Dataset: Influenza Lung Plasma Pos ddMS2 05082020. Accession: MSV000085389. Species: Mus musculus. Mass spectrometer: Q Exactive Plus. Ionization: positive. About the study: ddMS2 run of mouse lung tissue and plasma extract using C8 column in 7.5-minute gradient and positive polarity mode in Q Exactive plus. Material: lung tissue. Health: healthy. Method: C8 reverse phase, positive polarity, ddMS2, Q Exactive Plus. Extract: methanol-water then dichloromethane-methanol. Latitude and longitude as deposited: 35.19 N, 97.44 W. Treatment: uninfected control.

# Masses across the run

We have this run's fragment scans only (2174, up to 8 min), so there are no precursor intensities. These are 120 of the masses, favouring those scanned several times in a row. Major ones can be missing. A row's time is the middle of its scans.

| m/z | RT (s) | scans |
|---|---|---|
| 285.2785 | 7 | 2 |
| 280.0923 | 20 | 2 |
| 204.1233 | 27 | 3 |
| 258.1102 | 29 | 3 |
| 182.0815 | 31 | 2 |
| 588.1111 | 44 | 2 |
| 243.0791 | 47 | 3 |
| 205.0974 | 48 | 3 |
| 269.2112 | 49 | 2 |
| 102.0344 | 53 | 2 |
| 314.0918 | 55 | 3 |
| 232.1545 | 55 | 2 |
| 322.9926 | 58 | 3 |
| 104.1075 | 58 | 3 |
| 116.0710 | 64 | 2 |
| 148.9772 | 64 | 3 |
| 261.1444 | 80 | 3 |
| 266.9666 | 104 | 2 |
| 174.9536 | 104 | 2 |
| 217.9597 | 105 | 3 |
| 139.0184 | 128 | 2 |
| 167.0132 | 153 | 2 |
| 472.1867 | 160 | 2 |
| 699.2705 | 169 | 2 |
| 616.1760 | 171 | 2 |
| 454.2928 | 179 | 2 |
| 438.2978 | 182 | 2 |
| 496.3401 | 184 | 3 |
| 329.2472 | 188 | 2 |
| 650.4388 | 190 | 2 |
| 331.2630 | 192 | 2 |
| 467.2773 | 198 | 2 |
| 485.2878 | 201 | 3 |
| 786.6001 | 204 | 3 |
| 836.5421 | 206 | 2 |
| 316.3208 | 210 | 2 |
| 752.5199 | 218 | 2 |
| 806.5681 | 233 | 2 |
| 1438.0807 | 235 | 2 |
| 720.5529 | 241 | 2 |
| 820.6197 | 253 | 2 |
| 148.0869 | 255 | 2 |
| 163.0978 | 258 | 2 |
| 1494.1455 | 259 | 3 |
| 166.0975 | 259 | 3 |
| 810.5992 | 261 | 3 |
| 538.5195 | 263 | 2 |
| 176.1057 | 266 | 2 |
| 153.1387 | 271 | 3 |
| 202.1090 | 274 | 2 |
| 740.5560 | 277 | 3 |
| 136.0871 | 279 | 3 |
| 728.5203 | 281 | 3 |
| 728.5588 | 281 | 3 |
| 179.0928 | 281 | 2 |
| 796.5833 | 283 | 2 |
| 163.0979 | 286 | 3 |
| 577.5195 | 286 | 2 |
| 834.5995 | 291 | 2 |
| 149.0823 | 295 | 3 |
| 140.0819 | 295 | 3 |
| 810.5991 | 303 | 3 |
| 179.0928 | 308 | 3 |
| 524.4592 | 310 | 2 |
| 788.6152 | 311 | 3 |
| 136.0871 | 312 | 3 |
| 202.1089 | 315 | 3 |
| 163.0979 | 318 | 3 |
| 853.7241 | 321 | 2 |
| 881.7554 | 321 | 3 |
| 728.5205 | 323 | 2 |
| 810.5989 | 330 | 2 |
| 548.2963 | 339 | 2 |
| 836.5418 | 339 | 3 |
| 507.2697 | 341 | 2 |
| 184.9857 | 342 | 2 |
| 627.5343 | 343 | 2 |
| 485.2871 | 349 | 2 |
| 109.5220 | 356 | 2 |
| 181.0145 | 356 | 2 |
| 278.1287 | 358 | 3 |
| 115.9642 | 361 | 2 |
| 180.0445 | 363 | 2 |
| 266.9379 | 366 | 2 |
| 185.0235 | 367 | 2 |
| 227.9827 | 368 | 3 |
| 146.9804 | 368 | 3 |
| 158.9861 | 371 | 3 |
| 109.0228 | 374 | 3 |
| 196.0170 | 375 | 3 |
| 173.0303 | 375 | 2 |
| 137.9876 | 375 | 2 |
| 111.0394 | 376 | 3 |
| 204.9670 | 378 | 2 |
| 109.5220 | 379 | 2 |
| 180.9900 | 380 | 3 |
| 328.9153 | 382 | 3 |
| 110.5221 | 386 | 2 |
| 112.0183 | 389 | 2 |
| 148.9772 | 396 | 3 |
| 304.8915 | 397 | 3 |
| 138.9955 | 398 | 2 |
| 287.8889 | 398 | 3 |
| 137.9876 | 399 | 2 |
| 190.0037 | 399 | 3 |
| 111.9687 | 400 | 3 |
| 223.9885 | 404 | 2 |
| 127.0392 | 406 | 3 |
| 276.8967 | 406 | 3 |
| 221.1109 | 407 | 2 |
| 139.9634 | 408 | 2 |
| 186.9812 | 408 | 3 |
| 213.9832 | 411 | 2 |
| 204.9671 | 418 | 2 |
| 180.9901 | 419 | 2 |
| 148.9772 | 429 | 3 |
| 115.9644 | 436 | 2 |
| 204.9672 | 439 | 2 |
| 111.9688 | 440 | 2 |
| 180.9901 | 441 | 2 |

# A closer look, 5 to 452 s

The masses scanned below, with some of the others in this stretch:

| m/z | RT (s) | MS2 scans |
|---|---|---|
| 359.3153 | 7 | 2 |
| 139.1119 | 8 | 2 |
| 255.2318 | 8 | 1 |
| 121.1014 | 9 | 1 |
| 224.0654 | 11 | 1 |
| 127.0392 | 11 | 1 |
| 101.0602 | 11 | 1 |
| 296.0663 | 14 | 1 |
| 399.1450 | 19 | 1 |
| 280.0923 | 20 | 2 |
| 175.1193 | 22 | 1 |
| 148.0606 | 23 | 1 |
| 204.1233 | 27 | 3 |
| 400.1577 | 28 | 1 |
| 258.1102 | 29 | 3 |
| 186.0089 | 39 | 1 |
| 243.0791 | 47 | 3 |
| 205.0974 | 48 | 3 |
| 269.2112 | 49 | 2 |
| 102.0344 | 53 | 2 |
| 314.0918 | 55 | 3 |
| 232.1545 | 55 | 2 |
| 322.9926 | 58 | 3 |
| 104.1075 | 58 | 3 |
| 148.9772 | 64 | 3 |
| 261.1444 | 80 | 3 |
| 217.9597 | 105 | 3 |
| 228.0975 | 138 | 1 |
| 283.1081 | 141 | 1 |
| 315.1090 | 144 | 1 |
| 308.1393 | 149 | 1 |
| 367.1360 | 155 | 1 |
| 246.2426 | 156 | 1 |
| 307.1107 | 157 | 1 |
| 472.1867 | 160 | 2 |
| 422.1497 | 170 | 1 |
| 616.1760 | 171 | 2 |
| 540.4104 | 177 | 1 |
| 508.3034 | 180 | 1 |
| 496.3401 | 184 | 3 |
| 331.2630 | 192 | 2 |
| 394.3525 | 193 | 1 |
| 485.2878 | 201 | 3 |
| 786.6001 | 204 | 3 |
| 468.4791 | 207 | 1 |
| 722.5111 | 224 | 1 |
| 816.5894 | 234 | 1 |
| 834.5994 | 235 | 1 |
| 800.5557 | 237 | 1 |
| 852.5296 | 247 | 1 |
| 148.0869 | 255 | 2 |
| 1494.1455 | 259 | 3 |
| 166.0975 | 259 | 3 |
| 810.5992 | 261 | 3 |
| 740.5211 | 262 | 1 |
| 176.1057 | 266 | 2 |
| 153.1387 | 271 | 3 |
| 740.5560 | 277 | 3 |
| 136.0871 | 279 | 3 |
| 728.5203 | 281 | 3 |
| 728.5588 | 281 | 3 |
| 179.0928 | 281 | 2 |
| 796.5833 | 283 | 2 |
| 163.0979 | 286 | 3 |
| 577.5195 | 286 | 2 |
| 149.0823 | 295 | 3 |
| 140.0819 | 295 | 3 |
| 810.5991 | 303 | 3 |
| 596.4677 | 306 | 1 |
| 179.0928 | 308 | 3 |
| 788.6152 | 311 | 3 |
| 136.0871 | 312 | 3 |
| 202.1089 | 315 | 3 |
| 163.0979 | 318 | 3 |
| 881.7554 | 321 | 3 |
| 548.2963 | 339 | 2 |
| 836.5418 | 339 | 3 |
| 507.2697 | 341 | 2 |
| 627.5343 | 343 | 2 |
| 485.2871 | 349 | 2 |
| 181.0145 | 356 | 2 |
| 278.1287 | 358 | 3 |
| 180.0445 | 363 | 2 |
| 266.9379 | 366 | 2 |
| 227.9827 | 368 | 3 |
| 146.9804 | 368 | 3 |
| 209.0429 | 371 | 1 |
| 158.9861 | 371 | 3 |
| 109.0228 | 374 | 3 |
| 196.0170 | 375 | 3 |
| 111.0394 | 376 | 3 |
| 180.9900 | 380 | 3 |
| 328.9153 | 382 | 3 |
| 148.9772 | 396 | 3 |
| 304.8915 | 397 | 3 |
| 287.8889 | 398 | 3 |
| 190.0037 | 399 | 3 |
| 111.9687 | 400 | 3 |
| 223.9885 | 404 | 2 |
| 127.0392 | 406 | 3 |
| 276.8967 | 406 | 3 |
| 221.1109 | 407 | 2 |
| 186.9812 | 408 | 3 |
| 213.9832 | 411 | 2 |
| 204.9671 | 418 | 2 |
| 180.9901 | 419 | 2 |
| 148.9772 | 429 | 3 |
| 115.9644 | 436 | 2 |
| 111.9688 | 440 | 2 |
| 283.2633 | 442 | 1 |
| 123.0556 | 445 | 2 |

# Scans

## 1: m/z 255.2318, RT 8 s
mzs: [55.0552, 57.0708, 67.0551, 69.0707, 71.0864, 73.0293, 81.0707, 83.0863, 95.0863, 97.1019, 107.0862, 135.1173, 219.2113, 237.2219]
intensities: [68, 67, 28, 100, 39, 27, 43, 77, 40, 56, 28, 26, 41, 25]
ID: The ion is C16H31O2+. Likely class: Fatty Acyls.
Peak assignments: 237.2219 = C16H29O+ (H2O lost); 219.2113 = C16H27+ (2 H2O lost); 135.1173 = C10H15+; 107.0862 = C8H11+; 97.1019 = C7H13+ (C9H18O2 lost); 95.0863 = C7H11+ (C9H20O2 lost); 83.0863 = C6H11+ (C10H20O2 lost); 81.0707 = C6H9+ (C10H22O2 lost); 73.0293 = C3H5O2+ (C13H26 lost); 71.0864 = C5H11+ (C11H20O2 lost); 69.0707 = C5H9+ (C11H22O2 lost); 67.0551 = C5H7+ (C11H24O2 lost); 57.0708 = C4H9+ (C12H22O2 lost); 55.0552 = C4H7+

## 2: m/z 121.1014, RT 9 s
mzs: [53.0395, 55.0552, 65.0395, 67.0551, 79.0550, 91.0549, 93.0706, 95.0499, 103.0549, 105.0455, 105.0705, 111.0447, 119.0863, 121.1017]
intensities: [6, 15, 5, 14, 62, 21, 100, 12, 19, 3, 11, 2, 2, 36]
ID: The ion is C9H13+.
Peak assignments: 121.1017 = C9H13+ (precursor); 105.0705 = C8H9+ (CH4 lost); 93.0706 = C7H9+ (C2H4 lost); 91.0549 = C7H7+ (C2H6 lost); 79.0550 = C6H7+ (C3H6 lost); 67.0551 = C5H7+ (C4H6 lost); 65.0395 = C5H5+ (C4H8 lost); 55.0552 = C4H7+ (C5H6 lost); 53.0395 = C4H5+ (C5H8 lost)

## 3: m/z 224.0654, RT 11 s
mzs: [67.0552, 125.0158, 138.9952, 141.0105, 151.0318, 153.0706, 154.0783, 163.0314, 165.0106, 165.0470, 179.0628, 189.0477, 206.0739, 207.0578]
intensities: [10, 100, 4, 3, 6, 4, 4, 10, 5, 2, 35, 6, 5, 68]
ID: Reads as calcium adduct ion (CaC9H16N2S+).

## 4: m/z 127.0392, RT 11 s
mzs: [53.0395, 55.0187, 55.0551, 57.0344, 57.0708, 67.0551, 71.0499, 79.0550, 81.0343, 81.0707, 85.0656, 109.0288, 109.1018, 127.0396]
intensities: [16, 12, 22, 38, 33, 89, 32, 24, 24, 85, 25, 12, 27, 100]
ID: The ion is C6H7O3+.
Peak assignments: 127.0396 = C6H7O3+ (precursor); 109.0288 = C6H5O2+ (H2O lost); 81.0343 = C5H5O+ (CH2O2 lost); 71.0499 = C4H7O+ (C2O2 lost); 57.0344 = C3H5O+ (C3H2O2 lost); 55.0551 = C4H7+ (C2O3 lost); 55.0187 = C3H3O+ (C3H4O2 lost); 53.0395 = C4H5+ (C2H2O3 lost)

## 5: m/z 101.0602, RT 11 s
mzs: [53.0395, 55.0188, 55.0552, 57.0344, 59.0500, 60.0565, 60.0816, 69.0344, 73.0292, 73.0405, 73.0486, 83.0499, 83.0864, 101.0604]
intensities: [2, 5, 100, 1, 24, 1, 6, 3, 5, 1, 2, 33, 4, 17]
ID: Ion C5H9O2+, likely [M+H]+ of C5H8O2; structure open.
Ranked candidates for C5H8O2 [M+H]+: 5-valerolactone, O=C1CCCCO1 48%; pent-2-enoic acid, CCC=CC(=O)O 9%; 4-ethyloxetan-2-one, CCC1CC(=O)O1 5%; something else 38%
Peak assignments: 101.0604 = C5H9O2+ (precursor); 83.0499 = C5H7O+ (H2O lost); 73.0292 = C3H5O2+ (C2H4 lost); 59.0500 = C3H7O+ (C2H2O lost); 55.0552 = C4H7+ (CH2O2 lost); 55.0188 = C3H3O+ (C2H6O lost)

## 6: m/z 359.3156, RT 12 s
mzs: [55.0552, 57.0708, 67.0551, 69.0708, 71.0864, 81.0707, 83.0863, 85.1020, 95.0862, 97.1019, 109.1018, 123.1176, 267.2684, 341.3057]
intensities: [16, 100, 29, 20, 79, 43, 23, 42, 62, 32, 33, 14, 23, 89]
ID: C21H42O4, seen as [M+H]+: MG 18:0.
Peak assignments: 341.3057 = C21H41O3+ (H2O lost); 123.1176 = C9H15+; 109.1018 = C8H13+; 97.1019 = C7H13+; 95.0862 = C7H11+; 85.1020 = C6H13+; 83.0863 = C6H11+; 81.0707 = C6H9+; 71.0864 = C5H11+; 69.0708 = C5H9+; 67.0551 = C5H7+; 57.0708 = C4H9+; 55.0552 = C4H7+

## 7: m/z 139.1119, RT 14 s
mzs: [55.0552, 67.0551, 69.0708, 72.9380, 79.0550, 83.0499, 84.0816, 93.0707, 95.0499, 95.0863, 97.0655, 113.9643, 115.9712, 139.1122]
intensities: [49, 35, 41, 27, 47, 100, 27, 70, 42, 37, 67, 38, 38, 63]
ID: The ion is best explained as C9H15O+.
Peak assignments: 139.1122 = C9H15O+ (precursor); 97.0655 = C6H9O+ (C3H6 lost); 95.0863 = C7H11+ (C2H4O lost); 95.0499 = C6H7O+ (C3H8 lost); 93.0707 = C7H9+ (C2H6O lost); 83.0499 = C5H7O+ (C4H8 lost); 79.0550 = C6H7+ (C3H8O lost); 69.0708 = C5H9+ (C4H6O lost); 67.0551 = C5H7+ (C4H8O lost); 55.0552 = C4H7+ (C5H8O lost)

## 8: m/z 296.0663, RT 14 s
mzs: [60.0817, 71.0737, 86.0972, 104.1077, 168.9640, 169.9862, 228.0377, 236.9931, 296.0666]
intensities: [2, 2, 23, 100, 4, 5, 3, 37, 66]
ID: Glycero-3-phosphocholine, C[N+](C)(C)CCOP(=O)([O-])OCC(O)CO; C8H20NO6P, [M+K]+. No standard was run. Likely class: Glycerophospholipids.
Ranked candidates for C8H20NO6P [M+K]+: Glycero-3-phosphocholine, C[N+](C)(C)CCOP(=O)([O-])OCC(O)CO 95%; something else 5%
Peak assignments: 296.0666 = C8H20KNO6P+ (precursor); 236.9931 = C5H11KO6P+ (*CCOP(=O)([O-])OCC(O)CO); 104.1077 = C5H14NO+ choline; 86.0972 = C5H12N+

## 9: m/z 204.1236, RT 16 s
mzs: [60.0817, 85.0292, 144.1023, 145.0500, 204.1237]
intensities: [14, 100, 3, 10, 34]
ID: The ion is C9H18NO4+.
Peak assignments: 204.1237 = C9H18NO4+ (precursor); 145.0500 = C6H9O4+ (C3H9N lost); 85.0292 = C4H5O2+ (C5H13NO2 lost); 60.0817 = C3H10N+ (C6H8O4 lost)

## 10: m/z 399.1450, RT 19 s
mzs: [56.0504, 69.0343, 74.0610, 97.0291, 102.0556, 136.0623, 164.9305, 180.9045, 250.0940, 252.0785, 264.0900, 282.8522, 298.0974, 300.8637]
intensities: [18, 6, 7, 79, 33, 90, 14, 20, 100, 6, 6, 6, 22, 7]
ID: S-adenosyl-L-methionine, C15H23N6O5S, [M]+, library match (level 2). SMILES C[S+](CCC(N)C(=O)O)CC1OC(n2cnc3c(N)ncnc32)C(O)C1O.
Peak assignments: 298.0974 = C11H16N5O3S+ (C4H7NO2 lost); 264.0900 = C14H10N5O+; 250.0940 = C10H12N5O3+ (*CC1OC(n2cnc3c(N)ncnc32)C(O)C1O); 102.0556 = C4H8NO2+ (*CCC(N)C(=O)O); 97.0291 = C5H5O2+; 74.0610 = C3H8NO+; 69.0343 = C4H5O+; 56.0504 = C3H6N+

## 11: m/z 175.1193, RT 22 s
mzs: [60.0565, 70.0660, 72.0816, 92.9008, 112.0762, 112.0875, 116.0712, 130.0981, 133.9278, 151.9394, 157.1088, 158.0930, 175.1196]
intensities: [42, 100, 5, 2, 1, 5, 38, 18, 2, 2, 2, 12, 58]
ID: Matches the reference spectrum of Arginine. Formula C6H14N4O2, ion [M+H]+, structure N=C(N)NCCCC(N)C(=O)O.
Peak assignments: 175.1196 = C6H15N4O2+ (precursor); 158.0930 = C6H12N3O2+ (NH3 lost); 130.0981 = C5H12N3O+ (CH3NO lost); 116.0712 = C5H10NO2+ (*CCCC(N)C(=O)O); 112.0875 = C5H10N3+ (CH5NO2 lost); 72.0816 = C4H10N+ (C2H5N3O2 lost); 70.0660 = C4H8N+ (C2H7N3O2 lost)

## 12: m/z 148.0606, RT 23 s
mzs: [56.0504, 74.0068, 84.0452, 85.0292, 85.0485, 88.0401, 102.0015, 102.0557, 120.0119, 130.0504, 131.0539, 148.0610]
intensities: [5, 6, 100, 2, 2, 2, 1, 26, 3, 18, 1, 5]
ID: glutamic acid, C5H9NO4, [M+H]+, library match (level 2). SMILES NC(CCC(=O)O)C(=O)O.
Peak assignments: 148.0610 = C5H10NO4+ (precursor); 130.0504 = C5H8NO3+ (H2O lost); 102.0557 = C4H8NO2+ (CH2O2 lost); 85.0292 = C4H5O2+ (CH5NO2 lost); 84.0452 = C4H6NO+ (CH2O2 + H2O lost); 56.0504 = C3H6N+ (C2H4O4 lost)

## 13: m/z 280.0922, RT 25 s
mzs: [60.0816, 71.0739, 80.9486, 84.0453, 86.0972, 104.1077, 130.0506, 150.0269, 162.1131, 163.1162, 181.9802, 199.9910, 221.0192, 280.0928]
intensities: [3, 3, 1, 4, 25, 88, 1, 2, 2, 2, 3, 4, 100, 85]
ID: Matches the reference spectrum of Glycero-3-phosphocholine. Formula C8H20NO6P, ion [M+Na]+, structure C[N+](C)(C)CCOP(=O)([O-])OCC(O)CO.
Peak assignments: 280.0928 = C8H20NNaO6P+ (precursor); 221.0192 = C5H11NaO6P+ (*CCOP(=O)([O-])OCC(O)CO); 104.1077 = C5H14NO+ choline; 86.0972 = C5H12N+ (C3H8NaO6P lost); 60.0816 = C3H10N+ protonated trimethylamine

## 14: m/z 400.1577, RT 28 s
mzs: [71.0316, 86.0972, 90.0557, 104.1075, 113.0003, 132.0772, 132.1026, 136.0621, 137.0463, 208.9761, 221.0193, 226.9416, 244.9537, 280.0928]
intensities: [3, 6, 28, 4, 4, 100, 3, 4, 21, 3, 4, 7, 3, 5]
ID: Low-mass fragments fit 90.0557 C3H8NO2+, 86.0972 C5H12N+.

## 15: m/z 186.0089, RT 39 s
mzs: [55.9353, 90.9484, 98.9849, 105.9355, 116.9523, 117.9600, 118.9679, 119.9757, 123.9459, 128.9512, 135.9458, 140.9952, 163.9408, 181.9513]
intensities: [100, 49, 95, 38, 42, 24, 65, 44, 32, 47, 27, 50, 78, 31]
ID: Likely inorganic or metal-containing ion.

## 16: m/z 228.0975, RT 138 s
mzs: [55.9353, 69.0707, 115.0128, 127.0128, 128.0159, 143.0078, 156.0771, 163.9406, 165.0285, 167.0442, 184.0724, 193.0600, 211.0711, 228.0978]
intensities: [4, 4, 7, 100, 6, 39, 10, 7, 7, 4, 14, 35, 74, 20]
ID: Losses from the precursor: NH3 to 211.0711. Low-mass fragments fit 156.0771 C6H10N3O2+.

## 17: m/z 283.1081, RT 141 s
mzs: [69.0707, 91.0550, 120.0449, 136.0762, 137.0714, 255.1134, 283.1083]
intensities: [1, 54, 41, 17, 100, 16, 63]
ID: Ion formula probably C16H15N2O3+.
Peak assignments: 283.1083 = C16H15N2O3+ (precursor); 255.1134 = C15H15N2O2+ (CO lost); 137.0714 = C7H9N2O+ (C9H6O2 lost); 136.0762 = C8H10NO+ (C8H5NO2 lost); 120.0449 = C7H6NO+ (C9H9NO2 lost); 91.0550 = C7H7+ (C9H8N2O3 lost)

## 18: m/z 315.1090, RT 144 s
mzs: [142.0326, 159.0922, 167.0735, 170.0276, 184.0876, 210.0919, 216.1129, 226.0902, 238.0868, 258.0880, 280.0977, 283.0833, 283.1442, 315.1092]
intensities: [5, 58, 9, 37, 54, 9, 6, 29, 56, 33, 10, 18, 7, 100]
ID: Ranked ion formulas (unconfirmed): C15H15N4O4+ 0.61. Top candidate: [M+H]+ of C15H14N4O4. If C15H15N4O4+: assigned ions: 283.0833 C14H11N4O3+, 258.0880 C13H12N3O3+, 210.0919 C14H12NO+, 184.0876 C11H10N3+, 159.0922 C10H11N2+.

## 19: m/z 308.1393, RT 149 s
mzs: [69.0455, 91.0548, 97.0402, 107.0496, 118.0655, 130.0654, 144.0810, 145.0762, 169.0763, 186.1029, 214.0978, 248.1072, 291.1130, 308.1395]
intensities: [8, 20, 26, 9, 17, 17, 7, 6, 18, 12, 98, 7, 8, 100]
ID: Ion C18H18N3O2+, likely [M+H]+ of C18H17N3O2; structure open.
Peak assignments: 308.1395 = C18H18N3O2+ (precursor); 186.1029 = C11H12N3+ (C7H6O2 lost); 169.0763 = C11H9N2+ (C7H9NO2 lost); 145.0762 = C9H9N2+ (C9H9NO2 lost); 144.0810 = C10H10N+ (C8H8N2O2 lost); 130.0654 = C9H8N+ (C9H10N2O2 lost); 118.0655 = C8H8N+ (C10H10N2O2 lost); 107.0496 = C7H7O+; 97.0402 = C4H5N2O+; 91.0548 = C7H7+; 69.0455 = C3H5N2+

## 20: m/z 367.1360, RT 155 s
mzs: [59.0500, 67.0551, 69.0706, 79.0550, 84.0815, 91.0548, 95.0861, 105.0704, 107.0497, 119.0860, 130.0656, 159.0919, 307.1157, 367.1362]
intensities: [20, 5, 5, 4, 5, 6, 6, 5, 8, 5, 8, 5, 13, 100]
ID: Ranked ion formulas (unconfirmed): C14H27N2O5S2+ 0.14. Losses from the precursor: C2H4O2 to 307.1157. Low-mass fragments fit 130.0656 C9H8N+, 119.0860 C9H11+, 107.0497 C7H7O+, 105.0704 C8H9+, 95.0861 C7H11+, 91.0548 C7H7+, 84.0815 C5H10N+, 79.0550 C6H7+, 69.0706 C5H9+, 67.0551 C5H7+, 59.0500 C3H7O+. Possible markers: 130.0656 (indole methylene), 91.0548 (benzyl or tropylium), 84.0815 (lysine or pipecolate immonium).

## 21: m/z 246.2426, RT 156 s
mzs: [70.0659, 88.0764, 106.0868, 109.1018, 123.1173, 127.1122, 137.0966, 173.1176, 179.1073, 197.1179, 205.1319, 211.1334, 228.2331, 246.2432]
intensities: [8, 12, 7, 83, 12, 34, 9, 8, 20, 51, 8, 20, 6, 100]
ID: Ion C14H32NO2+, likely [M+NH4]+ of C14H28O2; structure open.
Peak assignments: 246.2432 = C14H32NO2+ (precursor); 228.2331 = C14H30NO+ (H2O lost); 127.1122 = C8H15O+; 123.1173 = C9H15+; 109.1018 = C8H13+

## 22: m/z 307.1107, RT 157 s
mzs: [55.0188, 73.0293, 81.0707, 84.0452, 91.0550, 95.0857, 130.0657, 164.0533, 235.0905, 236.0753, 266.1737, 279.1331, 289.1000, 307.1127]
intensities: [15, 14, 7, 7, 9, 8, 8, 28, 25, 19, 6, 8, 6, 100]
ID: Ranked ion formulas (unconfirmed): C15H19N2O3S+ 0.86. Top candidate: [M+H]+ of C15H18N2O3S. If C15H19N2O3S+: assigned ions: 236.0753 C12H14NO2S+, 235.0905 C12H15N2OS+, 164.0533 C9H10NS+, 130.0657 C9H8N+, 95.0857 C7H11+, 91.0550 C7H7+, 84.0452 C4H6NO+, 81.0707 C6H9+, 73.0293 C3H5O2+, 55.0188 C3H3O+.

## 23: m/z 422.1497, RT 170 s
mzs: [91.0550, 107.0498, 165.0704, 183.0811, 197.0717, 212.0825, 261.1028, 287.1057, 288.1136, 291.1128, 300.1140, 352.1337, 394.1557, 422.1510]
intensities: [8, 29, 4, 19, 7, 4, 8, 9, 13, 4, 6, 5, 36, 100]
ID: Likely dehydrocoelenterazine, O=C1C(=Cc2ccc(O)cc2)N=C2C(Cc3ccccc3)=NC(c3ccc(O)cc3)=CN12 (C26H19N3O3, [M+H]+). Likely class: Carboxylic acids and derivatives.
Ranked candidates: dehydrocoelenterazine, O=C1C(=Cc2ccc(O)cc2)N=C2C(Cc3ccccc3)=NC(c3ccc(O)cc3)=CN12 as [M+H]+ 89%; C2-hydroxy-coelenterazine, O=C1[n+]2cc(-c3ccc(O)cc3)nc(Cc3ccccc3)c2NC1(O)Cc1ccc(O)cc1 as [M+H-H2O]+ 3%; something else 8%
Peak assignments: 422.1510 = C26H20N3O3+ (precursor); 300.1140 = C19H14N3O+ (C7H6O2 lost); 261.1028 = C17H13N2O+ (C9H7NO2 lost); 212.0825 = C12H10N3O+; 197.0717 = C12H9N2O+; 183.0811 = C13H11O+; 165.0704 = C13H9+; 107.0498 = C7H7O+; 91.0550 = C7H7+ benzyl/tropylium

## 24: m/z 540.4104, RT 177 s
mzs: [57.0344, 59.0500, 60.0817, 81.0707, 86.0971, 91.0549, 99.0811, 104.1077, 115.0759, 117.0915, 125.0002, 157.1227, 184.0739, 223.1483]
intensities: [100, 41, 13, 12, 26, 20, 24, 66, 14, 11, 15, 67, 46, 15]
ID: Ranked ion formulas (unconfirmed): C27H58NO9+ 0.70. If C27H58NO9+: fragments: 157.1227 C9H17O2+, 117.0915 C6H13O2+, 115.0759 C6H11O2+, 99.0811 C6H11O+, 91.0549 C7H7+, 81.0707 C6H9+, 59.0500 C3H7O+, 57.0344 C3H5O+.

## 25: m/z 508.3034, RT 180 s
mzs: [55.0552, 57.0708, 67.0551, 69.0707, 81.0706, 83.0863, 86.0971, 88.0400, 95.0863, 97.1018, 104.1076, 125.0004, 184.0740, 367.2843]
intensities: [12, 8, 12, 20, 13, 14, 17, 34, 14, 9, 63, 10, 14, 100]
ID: The ion is C24H47NO8P+.
Peak assignments: 184.0740 = C5H15NO4P+; 125.0004 = C2H6O4P+; 104.1076 = C5H14NO+; 97.1018 = C7H13+; 95.0863 = C7H11+; 88.0400 = C3H6NO2+; 86.0971 = C5H12N+; 83.0863 = C6H11+; 81.0706 = C6H9+; 69.0707 = C5H9+; 67.0551 = C5H7+; 57.0708 = C4H9+; 55.0552 = C4H7+

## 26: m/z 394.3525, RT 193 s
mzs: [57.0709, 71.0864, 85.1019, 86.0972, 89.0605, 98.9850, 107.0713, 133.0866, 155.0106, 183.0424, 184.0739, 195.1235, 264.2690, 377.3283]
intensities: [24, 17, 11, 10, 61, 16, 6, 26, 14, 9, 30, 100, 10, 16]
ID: Losses from the precursor: NH3 to 377.3283. Low-mass fragments fit 133.0866 C6H13O3+, 107.0713 C4H11O3+, 89.0605 C4H9O2+, 86.0972 C5H12N+, 85.1019 C6H13+, 71.0864 C5H11+, 57.0709 C4H9+. Possible markers: 133.0866 (polyethylene glycol unit), 89.0605 (polyethylene glycol unit).

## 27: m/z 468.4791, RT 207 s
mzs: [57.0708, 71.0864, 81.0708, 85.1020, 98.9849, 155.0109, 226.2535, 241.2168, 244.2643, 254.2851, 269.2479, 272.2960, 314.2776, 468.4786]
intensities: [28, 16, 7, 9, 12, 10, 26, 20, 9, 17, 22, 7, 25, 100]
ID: Low-mass fragments fit 85.1020 C6H13+, 81.0708 C6H9+, 71.0864 C5H11+, 57.0708 C4H9+.

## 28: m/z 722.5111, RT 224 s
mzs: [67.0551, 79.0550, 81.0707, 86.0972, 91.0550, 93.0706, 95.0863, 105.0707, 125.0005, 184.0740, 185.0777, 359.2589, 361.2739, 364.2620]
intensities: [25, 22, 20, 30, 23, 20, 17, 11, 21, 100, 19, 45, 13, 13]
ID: Ion formula probably C41H73NO7P+.
Peak assignments: 364.2620 = C18H39NO4P+; 359.2589 = C23H35O3+; 184.0740 = C5H15NO4P+; 125.0005 = C2H6O4P+; 105.0707 = C8H9+; 95.0863 = C7H11+; 93.0706 = C7H9+; 91.0550 = C7H7+; 86.0972 = C5H12N+; 81.0707 = C6H9+; 79.0550 = C6H7+; 67.0551 = C5H7+

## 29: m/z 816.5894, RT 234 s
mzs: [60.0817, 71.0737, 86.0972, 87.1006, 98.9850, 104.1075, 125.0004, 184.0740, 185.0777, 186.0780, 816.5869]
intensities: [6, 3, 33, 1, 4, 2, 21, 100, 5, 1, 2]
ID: Ion formula probably C46H84NNaO7P+.
Peak assignments: 816.5869 = C46H84NNaO7P+ (precursor); 86.0972 = C5H12N+; 60.0817 = C3H10N+

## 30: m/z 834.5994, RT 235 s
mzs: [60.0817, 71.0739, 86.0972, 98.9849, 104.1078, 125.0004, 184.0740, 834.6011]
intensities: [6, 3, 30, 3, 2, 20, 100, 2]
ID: [M+H]+ of PC 40:6, C48H84NO8P (rule-based lipid annotation).
Peak assignments: 834.6011 = C48H85NO8P+ (precursor); 184.0740 = C5H15NO4P+; 125.0004 = C2H6O4P+; 86.0972 = C5H12N+; 60.0817 = C3H10N+

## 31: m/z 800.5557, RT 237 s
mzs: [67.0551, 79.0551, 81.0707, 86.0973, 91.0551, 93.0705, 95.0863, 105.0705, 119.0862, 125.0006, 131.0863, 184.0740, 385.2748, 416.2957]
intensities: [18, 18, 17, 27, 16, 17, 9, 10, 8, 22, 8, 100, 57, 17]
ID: Low-mass fragments fit 131.0863 C10H11+, 119.0862 C9H11+, 105.0705 C8H9+, 95.0863 C7H11+, 93.0705 C7H9+, 91.0551 C7H7+, 86.0973 C5H12N+, 81.0707 C6H9+, 79.0551 C6H7+, 67.0551 C5H7+. Possible markers: 91.0551 (benzyl or tropylium).

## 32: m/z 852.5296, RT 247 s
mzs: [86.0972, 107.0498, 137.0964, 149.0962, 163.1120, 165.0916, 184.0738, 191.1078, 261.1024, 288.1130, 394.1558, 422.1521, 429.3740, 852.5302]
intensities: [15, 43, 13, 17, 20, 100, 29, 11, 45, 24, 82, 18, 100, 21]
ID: Low-mass fragments fit 107.0498 C7H7O+, 86.0972 C5H12N+.

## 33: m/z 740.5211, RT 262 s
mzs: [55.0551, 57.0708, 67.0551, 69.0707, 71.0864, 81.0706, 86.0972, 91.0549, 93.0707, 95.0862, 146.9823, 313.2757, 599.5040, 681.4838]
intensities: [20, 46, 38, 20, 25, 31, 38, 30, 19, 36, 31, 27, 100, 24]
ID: Ion formula probably C41H75NO8P+.
Peak assignments: 313.2757 = C19H37O3+; 95.0862 = C7H11+; 93.0707 = C7H9+; 91.0549 = C7H7+; 86.0972 = C5H12N+; 81.0706 = C6H9+; 71.0864 = C5H11+; 69.0707 = C5H9+; 67.0551 = C5H7+; 57.0708 = C4H9+; 55.0551 = C4H7+

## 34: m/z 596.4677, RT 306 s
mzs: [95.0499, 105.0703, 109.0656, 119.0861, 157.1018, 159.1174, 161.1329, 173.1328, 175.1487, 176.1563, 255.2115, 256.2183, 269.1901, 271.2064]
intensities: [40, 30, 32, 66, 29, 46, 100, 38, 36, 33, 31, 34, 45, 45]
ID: Ranked ion formulas (unconfirmed): C38H62NO4+ 0.77. If C38H62NO4+: assigned ions: 271.2064 C19H27O+, 255.2115 C19H27+, 175.1487 C13H19+, 173.1328 C13H17+, 161.1329 C12H17+, 159.1174 C12H15+, 157.1018 C12H13+, 119.0861 C9H11+, 109.0656 C7H9O+, 105.0703 C8H9+, 95.0499 C6H7O+.

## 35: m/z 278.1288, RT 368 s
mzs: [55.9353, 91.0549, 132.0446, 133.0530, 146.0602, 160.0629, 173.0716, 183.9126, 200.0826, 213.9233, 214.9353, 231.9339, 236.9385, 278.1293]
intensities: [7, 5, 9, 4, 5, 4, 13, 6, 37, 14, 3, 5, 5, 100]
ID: Likely Coelenteramine, Nc1ncc(-c2ccc(O)cc2)nc1Cc1ccccc1 (C17H15N3O, [M+H]+). This scan alone may not settle the call.
Ranked candidates for C17H15N3O [M+H]+: Coelenteramine, Nc1ncc(-c2ccc(O)cc2)nc1Cc1ccccc1 81%; something else 19%
Peak assignments: 278.1293 = C17H16N3O+ (precursor); 200.0826 = C11H10N3O+ (*Cc1nc(-c2ccc(O)cc2)cnc1N); 173.0716 = C10H9N2O+ (C7H7N lost); 146.0602 = C9H8NO+ (C8H8N2 lost); 133.0530 = C8H7NO+•; 132.0446 = C8H6NO+ (C9H10N2 lost); 91.0549 = C7H7+ benzyl/tropylium

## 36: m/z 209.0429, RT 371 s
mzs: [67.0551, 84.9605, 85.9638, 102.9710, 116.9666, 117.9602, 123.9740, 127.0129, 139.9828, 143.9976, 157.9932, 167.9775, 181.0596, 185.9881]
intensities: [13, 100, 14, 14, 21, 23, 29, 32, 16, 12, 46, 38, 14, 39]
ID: Low-mass fragments fit 67.0551 C5H7+.

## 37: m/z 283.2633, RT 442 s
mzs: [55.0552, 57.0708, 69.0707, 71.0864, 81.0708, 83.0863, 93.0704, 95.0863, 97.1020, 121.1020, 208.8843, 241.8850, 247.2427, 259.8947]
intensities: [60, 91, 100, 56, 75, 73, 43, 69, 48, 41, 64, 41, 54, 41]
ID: Ion C18H35O2+, likely [M+H]+ of C18H34O2; structure open. Likely class: Fatty Acyls.
Peak assignments: 247.2427 = C18H31+ (2 H2O lost); 121.1020 = C9H13+; 97.1020 = C7H13+ (C11H22O2 lost); 95.0863 = C7H11+ (C11H24O2 lost); 93.0704 = C7H9+; 83.0863 = C6H11+; 81.0708 = C6H9+; 71.0864 = C5H11+; 69.0707 = C5H9+; 57.0708 = C4H9+; 55.0552 = C4H7+

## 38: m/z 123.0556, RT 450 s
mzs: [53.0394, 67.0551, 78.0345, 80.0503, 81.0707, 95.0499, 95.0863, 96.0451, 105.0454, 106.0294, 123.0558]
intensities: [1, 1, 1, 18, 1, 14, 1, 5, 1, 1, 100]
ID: [M+H]+ of C6H6N2O; a weak lead is Nicotinamide, NC(=O)c1cccnc1 or something close to it.
Ranked candidates for C6H6N2O [M+H]+: Nicotinamide, NC(=O)c1cccnc1 41%; something else 59%
Peak assignments: 123.0558 = C6H7N2O+ (precursor); 106.0294 = C6H4NO+ (NH3 lost); 96.0451 = C5H6NO+ (HCN lost); 80.0503 = C5H6N+ (HNCO lost); 78.0345 = C5H4N+ (CH3NO lost); 67.0551 = C5H7+ (CN2O lost); 53.0394 = C4H5+ (C2H2N2O lost)

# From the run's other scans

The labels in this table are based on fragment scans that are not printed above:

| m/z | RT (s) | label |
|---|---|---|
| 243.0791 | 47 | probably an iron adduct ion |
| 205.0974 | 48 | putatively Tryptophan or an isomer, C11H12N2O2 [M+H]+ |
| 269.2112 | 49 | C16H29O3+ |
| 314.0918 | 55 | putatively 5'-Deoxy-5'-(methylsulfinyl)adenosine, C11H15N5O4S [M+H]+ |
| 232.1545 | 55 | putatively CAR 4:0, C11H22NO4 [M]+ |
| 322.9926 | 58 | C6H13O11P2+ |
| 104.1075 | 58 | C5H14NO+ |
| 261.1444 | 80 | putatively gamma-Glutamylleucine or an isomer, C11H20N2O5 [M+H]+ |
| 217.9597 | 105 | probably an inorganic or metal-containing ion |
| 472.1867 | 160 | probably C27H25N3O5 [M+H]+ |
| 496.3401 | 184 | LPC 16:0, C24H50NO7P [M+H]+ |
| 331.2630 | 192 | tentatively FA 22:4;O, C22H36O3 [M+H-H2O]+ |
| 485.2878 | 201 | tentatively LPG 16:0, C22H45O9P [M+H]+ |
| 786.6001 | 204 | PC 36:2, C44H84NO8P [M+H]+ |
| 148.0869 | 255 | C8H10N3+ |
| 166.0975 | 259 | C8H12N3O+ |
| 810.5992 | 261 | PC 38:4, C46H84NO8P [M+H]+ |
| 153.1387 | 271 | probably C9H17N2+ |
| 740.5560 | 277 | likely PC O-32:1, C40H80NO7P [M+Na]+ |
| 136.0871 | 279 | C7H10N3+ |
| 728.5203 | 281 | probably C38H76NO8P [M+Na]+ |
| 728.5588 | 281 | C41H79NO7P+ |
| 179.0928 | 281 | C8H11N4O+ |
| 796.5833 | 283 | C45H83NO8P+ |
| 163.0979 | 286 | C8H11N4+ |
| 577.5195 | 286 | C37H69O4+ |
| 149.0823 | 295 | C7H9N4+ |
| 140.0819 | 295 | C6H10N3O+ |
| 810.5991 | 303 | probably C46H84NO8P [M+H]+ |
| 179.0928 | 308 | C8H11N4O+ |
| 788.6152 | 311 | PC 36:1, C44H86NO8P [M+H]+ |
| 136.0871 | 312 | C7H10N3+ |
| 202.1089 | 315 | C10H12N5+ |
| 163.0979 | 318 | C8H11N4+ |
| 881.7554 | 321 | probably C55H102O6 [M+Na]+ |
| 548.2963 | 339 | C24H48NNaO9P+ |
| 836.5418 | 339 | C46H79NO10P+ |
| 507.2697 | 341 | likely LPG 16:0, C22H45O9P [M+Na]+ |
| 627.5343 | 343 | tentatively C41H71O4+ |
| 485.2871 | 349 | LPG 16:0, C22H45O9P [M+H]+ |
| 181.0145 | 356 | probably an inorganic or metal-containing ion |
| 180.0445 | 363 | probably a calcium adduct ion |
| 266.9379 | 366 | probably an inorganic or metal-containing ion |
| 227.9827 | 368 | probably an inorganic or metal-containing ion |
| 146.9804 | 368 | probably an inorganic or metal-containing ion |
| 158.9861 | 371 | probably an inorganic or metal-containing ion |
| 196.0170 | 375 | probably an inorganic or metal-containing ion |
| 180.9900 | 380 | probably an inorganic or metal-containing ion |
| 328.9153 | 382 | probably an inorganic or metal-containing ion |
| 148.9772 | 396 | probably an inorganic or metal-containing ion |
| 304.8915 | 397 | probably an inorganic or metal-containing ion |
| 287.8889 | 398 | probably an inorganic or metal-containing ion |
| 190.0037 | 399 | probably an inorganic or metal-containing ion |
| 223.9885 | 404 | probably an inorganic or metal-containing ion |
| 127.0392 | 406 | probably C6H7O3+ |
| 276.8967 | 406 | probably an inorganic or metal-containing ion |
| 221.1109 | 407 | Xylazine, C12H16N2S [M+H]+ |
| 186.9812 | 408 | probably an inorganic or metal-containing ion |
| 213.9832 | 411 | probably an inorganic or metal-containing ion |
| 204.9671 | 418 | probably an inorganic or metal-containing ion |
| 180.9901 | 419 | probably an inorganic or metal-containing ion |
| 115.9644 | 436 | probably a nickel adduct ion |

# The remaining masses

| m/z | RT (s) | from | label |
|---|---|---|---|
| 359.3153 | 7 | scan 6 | putatively MG 18:0, C21H42O4 [M+H]+ |
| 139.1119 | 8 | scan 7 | C9H15O+ |
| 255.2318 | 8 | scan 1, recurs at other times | C16H31O2+ (perhaps background, or a peak's tail) |
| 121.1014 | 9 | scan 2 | C9H13+ |
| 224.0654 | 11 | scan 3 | probably a calcium adduct ion |
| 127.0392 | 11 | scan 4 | C6H7O3+ |
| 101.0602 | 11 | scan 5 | probably C5H8O2 [M+H]+ |
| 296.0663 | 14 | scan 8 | Glycero-3-phosphocholine, C8H20NO6P [M+K]+ |
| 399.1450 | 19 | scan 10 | putatively S-adenosyl-L-methionine, C15H23N6O5S [M]+ |
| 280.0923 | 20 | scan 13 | putatively Glycero-3-phosphocholine, C8H20NO6P [M+Na]+ |
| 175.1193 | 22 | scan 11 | putatively Arginine, C6H14N4O2 [M+H]+ |
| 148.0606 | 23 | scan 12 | putatively glutamic acid, C5H9NO4 [M+H]+ |
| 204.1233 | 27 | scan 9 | C9H18NO4+ |
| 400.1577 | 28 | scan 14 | no label |
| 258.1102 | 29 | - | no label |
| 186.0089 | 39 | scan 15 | probably an inorganic or metal-containing ion |
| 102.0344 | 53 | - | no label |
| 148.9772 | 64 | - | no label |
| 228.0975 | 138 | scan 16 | no label |
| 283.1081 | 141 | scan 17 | tentatively C16H15N2O3+ |
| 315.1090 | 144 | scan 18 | no label |
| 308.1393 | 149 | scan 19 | probably C18H17N3O2 [M+H]+ |
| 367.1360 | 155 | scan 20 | no label |
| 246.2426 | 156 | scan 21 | probably C14H28O2 [M+NH4]+ |
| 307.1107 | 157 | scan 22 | no label |
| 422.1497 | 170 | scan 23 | likely dehydrocoelenterazine, C26H19N3O3 [M+H]+ |
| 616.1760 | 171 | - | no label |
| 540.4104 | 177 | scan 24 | no label |
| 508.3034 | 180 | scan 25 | C24H47NO8P+ |
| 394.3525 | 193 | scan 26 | no label |
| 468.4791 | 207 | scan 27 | no label |
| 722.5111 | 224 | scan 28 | tentatively C41H73NO7P+ |
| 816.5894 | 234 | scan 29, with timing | tentatively C46H84NNaO7P+, though it may just be [M+H-H2O]+ of the molecule that gives 834.5994 (PC 40:6) |
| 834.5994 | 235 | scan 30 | PC 40:6, C48H84NO8P [M+H]+ |
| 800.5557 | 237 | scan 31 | no label |
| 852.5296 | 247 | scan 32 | no label |
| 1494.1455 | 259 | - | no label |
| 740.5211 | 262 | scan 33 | tentatively C41H75NO8P+ |
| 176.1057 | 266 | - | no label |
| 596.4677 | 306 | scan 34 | no label |
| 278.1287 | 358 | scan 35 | likely Coelenteramine, C17H15N3O [M+H]+ |
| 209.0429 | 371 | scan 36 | no label |
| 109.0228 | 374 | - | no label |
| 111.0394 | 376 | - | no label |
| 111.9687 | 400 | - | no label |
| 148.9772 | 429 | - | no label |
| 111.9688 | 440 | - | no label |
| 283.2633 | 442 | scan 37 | probably C18H34O2 [M+H]+ |
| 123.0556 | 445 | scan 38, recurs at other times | tentatively Nicotinamide or an isomer, C6H6N2O [M+H]+ (perhaps background, or a peak's tail) |